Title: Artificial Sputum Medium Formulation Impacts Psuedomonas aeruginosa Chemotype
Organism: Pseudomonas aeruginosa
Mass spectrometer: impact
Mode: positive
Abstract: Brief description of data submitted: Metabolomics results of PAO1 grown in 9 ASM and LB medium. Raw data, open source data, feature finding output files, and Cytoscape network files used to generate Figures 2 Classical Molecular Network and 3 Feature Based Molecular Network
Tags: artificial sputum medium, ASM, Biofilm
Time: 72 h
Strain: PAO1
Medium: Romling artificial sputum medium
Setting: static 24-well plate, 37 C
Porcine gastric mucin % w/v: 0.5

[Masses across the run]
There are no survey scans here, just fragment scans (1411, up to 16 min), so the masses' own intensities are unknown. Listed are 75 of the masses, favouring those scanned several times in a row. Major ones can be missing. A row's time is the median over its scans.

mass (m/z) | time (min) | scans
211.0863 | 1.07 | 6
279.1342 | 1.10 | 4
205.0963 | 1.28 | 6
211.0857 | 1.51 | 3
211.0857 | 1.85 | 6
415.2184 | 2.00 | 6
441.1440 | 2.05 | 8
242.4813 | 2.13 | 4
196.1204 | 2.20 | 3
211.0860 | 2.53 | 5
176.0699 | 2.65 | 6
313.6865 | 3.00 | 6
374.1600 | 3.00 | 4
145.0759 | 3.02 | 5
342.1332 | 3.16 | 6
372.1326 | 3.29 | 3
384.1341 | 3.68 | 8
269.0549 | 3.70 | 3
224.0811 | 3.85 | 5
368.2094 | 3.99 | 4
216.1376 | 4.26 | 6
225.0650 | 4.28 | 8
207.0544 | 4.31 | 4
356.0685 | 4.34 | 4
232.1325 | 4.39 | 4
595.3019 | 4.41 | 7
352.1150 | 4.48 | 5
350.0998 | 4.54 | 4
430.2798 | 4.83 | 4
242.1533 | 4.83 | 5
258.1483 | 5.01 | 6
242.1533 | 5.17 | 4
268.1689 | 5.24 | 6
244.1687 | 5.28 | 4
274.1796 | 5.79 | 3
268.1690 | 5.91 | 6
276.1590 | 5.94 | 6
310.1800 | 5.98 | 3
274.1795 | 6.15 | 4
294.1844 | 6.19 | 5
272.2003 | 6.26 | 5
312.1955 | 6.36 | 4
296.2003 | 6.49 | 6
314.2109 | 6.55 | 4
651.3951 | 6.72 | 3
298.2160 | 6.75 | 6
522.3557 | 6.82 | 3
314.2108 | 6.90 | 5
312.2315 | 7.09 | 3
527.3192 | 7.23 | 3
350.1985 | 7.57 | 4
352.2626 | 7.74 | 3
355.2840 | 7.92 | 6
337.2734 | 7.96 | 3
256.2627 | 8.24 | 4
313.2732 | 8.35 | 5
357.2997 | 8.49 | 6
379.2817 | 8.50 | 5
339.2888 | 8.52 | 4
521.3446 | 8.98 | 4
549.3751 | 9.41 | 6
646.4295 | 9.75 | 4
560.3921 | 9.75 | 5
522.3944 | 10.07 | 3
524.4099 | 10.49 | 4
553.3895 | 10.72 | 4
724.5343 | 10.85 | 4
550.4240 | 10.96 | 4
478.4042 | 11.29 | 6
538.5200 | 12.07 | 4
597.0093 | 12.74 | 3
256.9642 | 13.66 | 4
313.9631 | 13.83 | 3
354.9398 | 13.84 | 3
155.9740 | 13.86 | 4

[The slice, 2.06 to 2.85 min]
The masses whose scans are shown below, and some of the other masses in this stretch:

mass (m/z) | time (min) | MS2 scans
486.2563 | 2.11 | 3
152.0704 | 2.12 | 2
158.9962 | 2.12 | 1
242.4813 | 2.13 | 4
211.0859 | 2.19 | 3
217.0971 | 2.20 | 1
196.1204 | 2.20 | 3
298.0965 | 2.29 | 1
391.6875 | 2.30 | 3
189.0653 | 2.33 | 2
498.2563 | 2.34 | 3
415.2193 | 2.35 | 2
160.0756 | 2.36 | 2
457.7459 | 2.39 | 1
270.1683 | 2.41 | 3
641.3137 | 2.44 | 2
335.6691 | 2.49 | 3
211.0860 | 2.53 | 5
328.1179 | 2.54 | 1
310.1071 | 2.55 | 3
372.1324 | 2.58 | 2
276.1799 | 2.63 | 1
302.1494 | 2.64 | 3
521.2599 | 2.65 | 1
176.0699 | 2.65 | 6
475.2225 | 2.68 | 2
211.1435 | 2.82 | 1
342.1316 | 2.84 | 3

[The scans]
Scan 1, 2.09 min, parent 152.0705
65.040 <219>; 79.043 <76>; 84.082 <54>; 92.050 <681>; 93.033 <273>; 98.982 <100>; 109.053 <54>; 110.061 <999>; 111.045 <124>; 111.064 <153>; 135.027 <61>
Likely formula C8H9NO2 ([M+H]+, ion C8H10NO2+). (p = 0.93).
Peak assignments:
  m/z 65.040 C5H5+ (loss of C3H5NO2)
  m/z 92.050 C6H6N+ (loss of C2H4O2)
  m/z 93.033 C6H5O+ (loss of C2H5NO)
  m/z 110.061 C6H8NO+ (loss of C2H2O)
  m/z 111.045 C6H7O2+ (loss of C2H3N)
Ranked candidates for C8H9NO2 [M+H]+:
  0.42 Acetaminophen, CC(=O)Nc1ccc(O)cc1
  0.18 2-Acetamidophenol, CC(=O)Nc1ccccc1O
  0.40 other

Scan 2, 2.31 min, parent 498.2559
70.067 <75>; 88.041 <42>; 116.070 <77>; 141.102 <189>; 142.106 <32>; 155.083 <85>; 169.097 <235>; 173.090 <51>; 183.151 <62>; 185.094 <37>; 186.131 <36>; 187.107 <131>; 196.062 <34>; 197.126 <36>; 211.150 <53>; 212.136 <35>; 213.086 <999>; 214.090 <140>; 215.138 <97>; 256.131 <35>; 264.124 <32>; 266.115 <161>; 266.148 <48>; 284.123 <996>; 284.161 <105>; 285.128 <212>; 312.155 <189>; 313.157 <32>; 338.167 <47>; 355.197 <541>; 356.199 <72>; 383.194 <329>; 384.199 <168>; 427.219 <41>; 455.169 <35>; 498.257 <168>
Likely formula C22H35N5O8 ([M+H]+, ion C22H36N5O8+). (p = 0.93). Class: Polypeptides.
Peak assignments:
  m/z 116.070 C5H10NO2+
  m/z 141.102 C7H13N2O+
  m/z 155.083 C7H11N2O2+
  m/z 169.097 C8H13N2O2+
  m/z 183.151 C10H19N2O+
  m/z 187.107 C8H15N2O3+
  m/z 213.086 C9H13N2O4+
  m/z 215.138 C10H19N2O3+
  m/z 266.148 C13H20N3O3+
  m/z 284.123 C12H18N3O5+
  m/z 284.161 C13H22N3O4+
  m/z 312.155 C14H22N3O5+ (loss of C8H14N2O3)
  m/z 338.167 C11H24N5O7+ (loss of C11H12O)
  m/z 355.197 C16H27N4O5+ (loss of C6H9NO3)
  m/z 383.194 C17H27N4O6+ (loss of C5H9NO2)
  m/z 384.199 C19H30NO7+ (loss of C3H6N4O)
  m/z 427.219 C19H31N4O7+ (loss of C3H5NO)
  m/z 498.257 C22H36N5O8+ precursor
Ranked candidates for C22H35N5O8 [M+H]+:
  0.20 CC(N)C(=O)N1CCCC1C(=O)NC(CC(=O)O)C(=O)NC(C(=O)N1CCCC1C(=O)O)C(C)C (in silico)
  0.80 other

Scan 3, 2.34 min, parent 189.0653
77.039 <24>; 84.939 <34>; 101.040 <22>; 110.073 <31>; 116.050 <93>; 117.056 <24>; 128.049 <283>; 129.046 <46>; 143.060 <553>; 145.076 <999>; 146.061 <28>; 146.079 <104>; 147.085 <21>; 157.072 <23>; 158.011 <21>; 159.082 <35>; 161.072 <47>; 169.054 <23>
Likely formula C10H8N2O2 ([M+H]+, ion C10H9N2O2+). (p = 0.85).
Peak assignments:
  m/z 116.050 C8H6N+ (loss of C2H3NO2)
  m/z 128.049 C9H6N+ (loss of CH3NO2)
  m/z 129.046 C8H5N2+ (loss of C2H4O2)
  m/z 143.060 C9H7N2+ (loss of CH2O2)
  m/z 145.076 C9H9N2+ (loss of CO2)
  m/z 161.072 C9H9N2O+ (loss of CO)

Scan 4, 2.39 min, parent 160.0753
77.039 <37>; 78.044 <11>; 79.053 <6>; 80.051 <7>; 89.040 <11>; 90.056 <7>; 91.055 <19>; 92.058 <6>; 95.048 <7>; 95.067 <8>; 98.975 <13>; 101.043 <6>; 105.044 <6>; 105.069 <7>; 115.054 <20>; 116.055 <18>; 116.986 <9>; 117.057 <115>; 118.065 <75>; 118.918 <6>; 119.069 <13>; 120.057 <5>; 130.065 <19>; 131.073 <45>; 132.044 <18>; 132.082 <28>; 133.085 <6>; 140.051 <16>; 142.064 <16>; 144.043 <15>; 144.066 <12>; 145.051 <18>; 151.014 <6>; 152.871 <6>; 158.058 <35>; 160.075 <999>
Likely formula C10H9NO ([M+H]+, ion C10H10NO+). (p = 0.97).
Peak assignments:
  m/z 77.039 C6H5+ (loss of C4H5NO)
  m/z 80.051 C5H6N+ (loss of C5H4O)
  m/z 89.040 C7H5+ (loss of C3H5NO)
  m/z 91.055 C7H7+ (loss of C3H3NO)
  m/z 95.048 C6H7O+ (loss of C4H3N)
  m/z 105.069 C8H9+ (loss of C2HNO)
  m/z 115.054 C9H7+ (loss of CH3NO)
  m/z 118.065 C8H8N+ (loss of C2H2O)
  m/z 130.065 C9H8N+ (loss of CH2O)
  m/z 132.044 C8H6NO+ (loss of C2H4)
  m/z 132.082 C9H10N+ (loss of CO)
  m/z 142.064 C10H8N+ (loss of H2O)
  m/z 144.043 C9H6NO+ (loss of CH4)
  m/z 160.075 C10H10NO+ precursor

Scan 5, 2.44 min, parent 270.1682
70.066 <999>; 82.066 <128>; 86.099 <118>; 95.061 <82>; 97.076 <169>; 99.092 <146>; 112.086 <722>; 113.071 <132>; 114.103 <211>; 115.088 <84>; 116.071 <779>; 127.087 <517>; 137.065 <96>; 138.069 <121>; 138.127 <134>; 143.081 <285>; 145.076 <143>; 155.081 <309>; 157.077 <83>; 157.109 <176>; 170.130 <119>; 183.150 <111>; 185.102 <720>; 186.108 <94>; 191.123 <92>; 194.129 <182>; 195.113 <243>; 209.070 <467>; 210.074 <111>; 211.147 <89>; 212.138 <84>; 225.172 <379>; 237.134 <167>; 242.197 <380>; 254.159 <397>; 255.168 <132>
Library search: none. No formula scored well. Losses from the precursor: C5H8O4 to 138.127. Fragments with one fitting formula: 116.071 C5H10NO2+, 99.092 C5H11N2+, 97.076 C5H9N2+, 95.061 C5H7N2+, 82.066 C5H8N+, 70.066 C4H8N+.

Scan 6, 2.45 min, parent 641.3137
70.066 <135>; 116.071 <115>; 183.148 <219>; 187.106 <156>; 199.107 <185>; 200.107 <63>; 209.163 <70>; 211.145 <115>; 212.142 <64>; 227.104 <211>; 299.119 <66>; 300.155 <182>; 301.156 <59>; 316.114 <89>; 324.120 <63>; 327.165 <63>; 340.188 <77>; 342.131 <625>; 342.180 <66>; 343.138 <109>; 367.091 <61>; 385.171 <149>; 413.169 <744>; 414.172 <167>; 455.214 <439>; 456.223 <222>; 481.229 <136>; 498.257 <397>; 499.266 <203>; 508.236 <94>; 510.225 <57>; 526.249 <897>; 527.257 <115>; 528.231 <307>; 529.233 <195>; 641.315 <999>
Likely formula C28H44N6O11 ([M+H]+, ion C28H45N6O11+). (p = 0.77).
Peak assignments:
  m/z 70.066 C4H8N+
  m/z 116.071 C5H10NO2+
  m/z 199.107 C9H15N2O3+
  m/z 200.107 C13H14NO+
  m/z 211.145 C11H19N2O2+
  m/z 212.142 C15H18N+
  m/z 300.155 C13H22N3O5+
  m/z 301.156 C17H21N2O3+
  m/z 324.120 C14H18N3O6+
  m/z 367.091 C14H15N4O8+
  m/z 413.169 C17H25N4O8+
  m/z 456.223 C22H34NO9+ (loss of C6H11N5O2)
  m/z 510.225 C27H32N3O7+
  m/z 526.249 C23H36N5O9+ (loss of C5H9NO2)
  m/z 529.233 C26H33N4O8+
  m/z 641.315 C28H45N6O11+ precursor
Ranked candidates for C28H44N6O11 [M+H]+:
  0.12 CCC(C)C(N)C(=O)N1CCCC1C(=O)NC(CCC(=O)O)C(=O)NC(CC(=O)O)C(=O)NC(C)C(=O)N1CCCC1C(=O)O (in silico)
  0.88 other

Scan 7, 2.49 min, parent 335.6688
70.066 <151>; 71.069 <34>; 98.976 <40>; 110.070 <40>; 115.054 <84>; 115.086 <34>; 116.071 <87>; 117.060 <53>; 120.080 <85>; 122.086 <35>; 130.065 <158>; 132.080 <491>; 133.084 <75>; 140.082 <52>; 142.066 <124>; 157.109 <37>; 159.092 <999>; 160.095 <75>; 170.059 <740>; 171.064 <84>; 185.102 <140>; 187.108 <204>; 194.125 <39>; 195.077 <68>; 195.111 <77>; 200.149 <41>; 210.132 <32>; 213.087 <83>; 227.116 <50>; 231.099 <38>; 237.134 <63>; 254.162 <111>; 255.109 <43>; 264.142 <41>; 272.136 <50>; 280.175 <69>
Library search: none. No formula scored well. Fragments with one fitting formula: 130.065 C9H8N+, 116.071 C5H10NO2+, 115.054 C9H7+, 70.066 C4H8N+.

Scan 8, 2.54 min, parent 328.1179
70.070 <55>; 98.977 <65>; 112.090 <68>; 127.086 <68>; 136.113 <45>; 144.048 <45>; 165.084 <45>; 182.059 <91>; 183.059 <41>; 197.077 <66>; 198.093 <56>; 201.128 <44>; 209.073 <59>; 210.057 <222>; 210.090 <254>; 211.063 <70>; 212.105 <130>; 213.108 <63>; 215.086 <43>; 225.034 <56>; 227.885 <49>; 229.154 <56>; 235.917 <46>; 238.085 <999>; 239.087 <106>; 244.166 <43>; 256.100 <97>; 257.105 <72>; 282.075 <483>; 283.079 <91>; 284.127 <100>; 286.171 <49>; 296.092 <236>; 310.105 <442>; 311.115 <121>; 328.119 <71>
Likely formula C18H17NO5 ([M+H]+, ion C18H18NO5+). (p = 0.87).
Peak assignments:
  m/z 182.059 C12H8NO+ (loss of C6H10O4)
  m/z 198.093 C13H12NO+ (loss of C5H6O4)
  m/z 210.057 C13H8NO2+ (loss of C5H10O3)
  m/z 210.090 C14H12NO+ (loss of C4H6O4)
  m/z 215.086 C17H11+
  m/z 238.085 C15H12NO2+ (loss of C3H6O3)
  m/z 282.075 C16H12NO4+ (loss of C2H6O)
  m/z 284.127 C17H18NO3+ (loss of CO2)
  m/z 296.092 C17H14NO4+ (loss of CH4O)
  m/z 310.105 C18H16NO4+ (loss of H2O)
  m/z 328.119 C18H18NO5+ precursor

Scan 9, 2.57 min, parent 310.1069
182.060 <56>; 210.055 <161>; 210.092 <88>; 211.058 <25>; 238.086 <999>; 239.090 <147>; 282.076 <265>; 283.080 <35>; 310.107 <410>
Appears at about the same time as scan 8, and the two masses fit one molecule, C18H17NO5, as [M+H]+ there and [M+H-H2O]+ here. That would make the ion C18H16NO4+.
Peak assignments:
  m/z 182.060 C12H8NO+ (loss of C6H8O3)
  m/z 210.055 C13H8NO2+ (loss of C5H8O2)
  m/z 210.092 C14H12NO+ (loss of C4H4O3)
  m/z 238.086 C15H12NO2+ (loss of C3H4O2)
  m/z 282.076 C16H12NO4+ (loss of C2H4)
  m/z 310.107 C18H16NO4+ precursor

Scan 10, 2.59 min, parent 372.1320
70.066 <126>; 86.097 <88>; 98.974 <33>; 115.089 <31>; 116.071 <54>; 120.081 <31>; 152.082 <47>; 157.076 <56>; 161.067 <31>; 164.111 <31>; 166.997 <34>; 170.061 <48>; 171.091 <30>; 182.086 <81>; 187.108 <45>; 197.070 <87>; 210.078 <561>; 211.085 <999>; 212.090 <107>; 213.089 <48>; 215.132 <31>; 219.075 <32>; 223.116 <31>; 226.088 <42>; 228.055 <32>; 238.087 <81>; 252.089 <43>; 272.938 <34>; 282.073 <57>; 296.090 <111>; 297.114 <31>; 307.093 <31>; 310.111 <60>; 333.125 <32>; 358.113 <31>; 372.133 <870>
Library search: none. No formula scored well. Losses from the precursor: C6H10O5 to 210.078. Fragments with one fitting formula: 116.071 C5H10NO2+, 86.097 C5H12N+, 70.066 C4H8N+.

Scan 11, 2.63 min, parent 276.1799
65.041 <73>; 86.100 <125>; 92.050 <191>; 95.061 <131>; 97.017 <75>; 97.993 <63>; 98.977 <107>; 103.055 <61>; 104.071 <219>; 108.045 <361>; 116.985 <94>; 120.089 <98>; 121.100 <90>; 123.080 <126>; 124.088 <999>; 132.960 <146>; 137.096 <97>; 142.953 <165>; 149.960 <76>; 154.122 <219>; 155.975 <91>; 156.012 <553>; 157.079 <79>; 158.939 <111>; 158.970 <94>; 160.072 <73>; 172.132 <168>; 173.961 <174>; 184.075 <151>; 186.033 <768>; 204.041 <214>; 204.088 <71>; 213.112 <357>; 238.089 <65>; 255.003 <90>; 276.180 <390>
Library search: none. No formula scored well. Fragments with one fitting formula: 104.071 C4H10NO2+, 103.055 C8H7+, 95.061 C5H7N2+, 92.050 C6H6N+.

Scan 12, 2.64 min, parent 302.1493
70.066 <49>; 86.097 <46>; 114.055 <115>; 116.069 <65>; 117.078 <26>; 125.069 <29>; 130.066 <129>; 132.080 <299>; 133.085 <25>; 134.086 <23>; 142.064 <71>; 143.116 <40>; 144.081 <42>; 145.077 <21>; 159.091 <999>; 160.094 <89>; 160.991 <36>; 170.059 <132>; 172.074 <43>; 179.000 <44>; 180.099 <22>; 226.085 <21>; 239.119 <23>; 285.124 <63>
Likely trp-pro, NC(Cc1c[nH]c2ccccc12)C(=O)N1CCCC1C(=O)O or a close isomer (C16H19N3O3, [M+H]+). (p = 0.82). Class: Carboxylic acids and derivatives.
Peak assignments:
  m/z 70.066 C4H8N+
  m/z 86.097 C5H12N+
  m/z 114.055 C5H8NO2+ (loss of C11H12N2O)
  m/z 130.066 C9H8N+ (loss of C7H12N2O3)
  m/z 132.080 C9H10N+ (loss of C7H10N2O3)
  m/z 142.064 C10H8N+ (loss of C6H12N2O3)
  m/z 144.081 C10H10N+ (loss of C6H10N2O3)
  m/z 159.091 C10H11N2+ (loss of C6H9NO3)
  m/z 170.059 C11H8NO+ (loss of C5H12N2O2)
  m/z 285.124 C16H17N2O3+ (loss of NH3)

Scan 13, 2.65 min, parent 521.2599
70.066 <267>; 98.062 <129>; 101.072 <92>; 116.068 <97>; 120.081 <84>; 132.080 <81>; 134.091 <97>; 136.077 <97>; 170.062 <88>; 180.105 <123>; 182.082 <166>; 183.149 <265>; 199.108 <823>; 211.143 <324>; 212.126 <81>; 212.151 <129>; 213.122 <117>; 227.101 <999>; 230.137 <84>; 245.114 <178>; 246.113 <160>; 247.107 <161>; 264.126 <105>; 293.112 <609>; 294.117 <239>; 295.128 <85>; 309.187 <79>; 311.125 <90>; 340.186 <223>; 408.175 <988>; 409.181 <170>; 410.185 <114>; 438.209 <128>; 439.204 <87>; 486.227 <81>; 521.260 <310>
Likely formula C25H36N4O8 ([M+H]+, ion C25H37N4O8+). (p = 0.90).
Peak assignments:
  m/z 70.066 C4H8N+
  m/z 101.072 C4H9N2O+
  m/z 120.081 C8H10N+
  m/z 132.080 C9H10N+
  m/z 134.091 C4H12N3O2+
  m/z 136.077 C8H10NO+
  m/z 182.082 C9H12NO3+
  m/z 183.149 C10H19N2O+
  m/z 199.108 C9H15N2O3+
  m/z 211.143 C11H19N2O2+
  m/z 213.122 C10H17N2O3+
  m/z 227.101 C10H15N2O4+
  m/z 245.114 C10H17N2O5+
  m/z 246.113 C14H16NO3+
  m/z 247.107 C13H15N2O3+
  m/z 293.112 C14H17N2O5+
  m/z 295.128 C14H19N2O5+
  m/z 309.187 C21H25O2+
  m/z 311.125 C14H19N2O6+
  m/z 340.186 C16H26N3O5+ (loss of C9H11NO3)
  m/z 408.175 C19H26N3O7+ (loss of C6H11NO)
  m/z 438.209 C22H32NO8+ (loss of C3H5N3)
  m/z 439.204 C21H31N2O8+ (loss of C4H6N2)
  m/z 486.227 C25H32N3O7+ (loss of H2O + NH3)
  m/z 521.260 C25H37N4O8+ precursor
Ranked candidates for C25H36N4O8 [M+H]+:
  0.13 CCC(C)C(N)C(=O)N1CCCC1C(=O)NC(CCC(=O)O)C(=O)NC(Cc1ccc(O)cc1)C(=O)O (in silico)
  0.05 CC(C)CC(N)C(=O)N1CCCC1C(=O)NC(CCC(=O)O)C(=O)NC(Cc1ccc(O)cc1)C(=O)O (in silico)
  0.82 other

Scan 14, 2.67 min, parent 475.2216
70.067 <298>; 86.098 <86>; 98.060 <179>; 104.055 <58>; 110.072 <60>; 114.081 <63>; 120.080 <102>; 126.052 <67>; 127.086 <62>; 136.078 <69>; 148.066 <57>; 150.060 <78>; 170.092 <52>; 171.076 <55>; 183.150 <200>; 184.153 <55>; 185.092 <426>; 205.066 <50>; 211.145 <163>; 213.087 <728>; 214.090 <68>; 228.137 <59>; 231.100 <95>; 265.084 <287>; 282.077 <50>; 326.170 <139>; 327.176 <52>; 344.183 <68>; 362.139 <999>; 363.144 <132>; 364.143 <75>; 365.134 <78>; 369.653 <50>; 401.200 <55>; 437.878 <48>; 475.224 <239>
Likely formula C20H34N4O7S ([M+H]+, ion C20H35N4O7S+). (p = 0.86).
Peak assignments:
  m/z 98.060 C5H8NO+
  m/z 110.072 C5H8N3+
  m/z 120.080 C8H10N+
  m/z 127.086 C6H11N2O+
  m/z 136.078 C5H14NOS+
  m/z 170.092 C7H12N3O2+
  m/z 171.076 C7H11N2O3+
  m/z 183.150 C10H19N2O+
  m/z 185.092 C8H13N2O3+
  m/z 205.066 C15H9O+
  m/z 211.145 C11H19N2O2+
  m/z 213.087 C9H13N2O4+
  m/z 228.137 C15H18NO+
  m/z 231.100 C14H15O3+
  m/z 475.224 C20H35N4O7S+ precursor
Ranked candidates for C20H34N4O7S [M+H]+:
  0.08 CCC(C)C(N)C(=O)N1CCCC1C(=O)NC(CC(=O)O)C(=O)NC(CCSC)C(=O)O (in silico)
  0.03 CSCCC(NC(=O)C(CC(=O)O)NC(=O)C1CCCN1C(=O)C(N)CC(C)C)C(=O)O (in silico)
  0.89 other

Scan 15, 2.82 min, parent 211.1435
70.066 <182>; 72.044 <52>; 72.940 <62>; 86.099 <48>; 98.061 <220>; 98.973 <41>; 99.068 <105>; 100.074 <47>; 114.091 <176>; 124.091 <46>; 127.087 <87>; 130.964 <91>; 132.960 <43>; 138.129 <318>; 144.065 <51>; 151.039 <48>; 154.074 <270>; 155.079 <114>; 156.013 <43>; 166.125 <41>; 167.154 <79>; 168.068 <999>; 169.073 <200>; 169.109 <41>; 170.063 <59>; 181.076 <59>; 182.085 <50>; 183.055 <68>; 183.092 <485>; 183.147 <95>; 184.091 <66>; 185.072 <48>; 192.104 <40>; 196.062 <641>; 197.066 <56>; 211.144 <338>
The ion is C11H19N2O2+.

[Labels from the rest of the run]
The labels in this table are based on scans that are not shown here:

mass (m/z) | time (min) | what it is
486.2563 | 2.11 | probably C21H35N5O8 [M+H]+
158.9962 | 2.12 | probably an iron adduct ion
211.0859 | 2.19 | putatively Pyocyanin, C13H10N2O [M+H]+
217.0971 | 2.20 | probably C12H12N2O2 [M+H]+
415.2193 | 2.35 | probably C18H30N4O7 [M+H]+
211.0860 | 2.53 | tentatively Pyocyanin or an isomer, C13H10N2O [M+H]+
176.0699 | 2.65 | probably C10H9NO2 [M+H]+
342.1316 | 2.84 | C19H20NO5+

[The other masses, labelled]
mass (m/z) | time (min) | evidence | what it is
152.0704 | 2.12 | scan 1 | probably C8H9NO2 [M+H]+
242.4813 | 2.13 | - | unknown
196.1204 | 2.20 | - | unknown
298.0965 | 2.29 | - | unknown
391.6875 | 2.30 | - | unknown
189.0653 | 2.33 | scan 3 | probably C10H8N2O2 [M+H]+
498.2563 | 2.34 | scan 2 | probably C22H35N5O8 [M+H]+
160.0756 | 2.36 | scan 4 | probably C10H9NO [M+H]+
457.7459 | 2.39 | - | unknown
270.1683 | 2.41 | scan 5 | unknown
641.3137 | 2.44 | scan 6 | probably C28H44N6O11 [M+H]+
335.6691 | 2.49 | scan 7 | unknown
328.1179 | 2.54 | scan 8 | probably C18H17NO5 [M+H]+
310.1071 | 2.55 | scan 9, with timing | probably [M+H-H2O]+ of the molecule that gives 328.1179 (C18H17NO5)
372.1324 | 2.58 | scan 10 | unknown
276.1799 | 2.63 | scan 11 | unknown
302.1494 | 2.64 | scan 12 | likely trp-pro or an isomer, C16H19N3O3 [M+H]+
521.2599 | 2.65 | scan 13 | probably C25H36N4O8 [M+H]+
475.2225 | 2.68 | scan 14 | probably C20H34N4O7S [M+H]+
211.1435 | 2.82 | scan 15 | probably C11H19N2O2+

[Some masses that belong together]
- At 2.54 min, 2 masses probably come from one molecule, C18H17NO5: 328.1179 [M+H]+ and 310.1071 [M+H-H2O]+.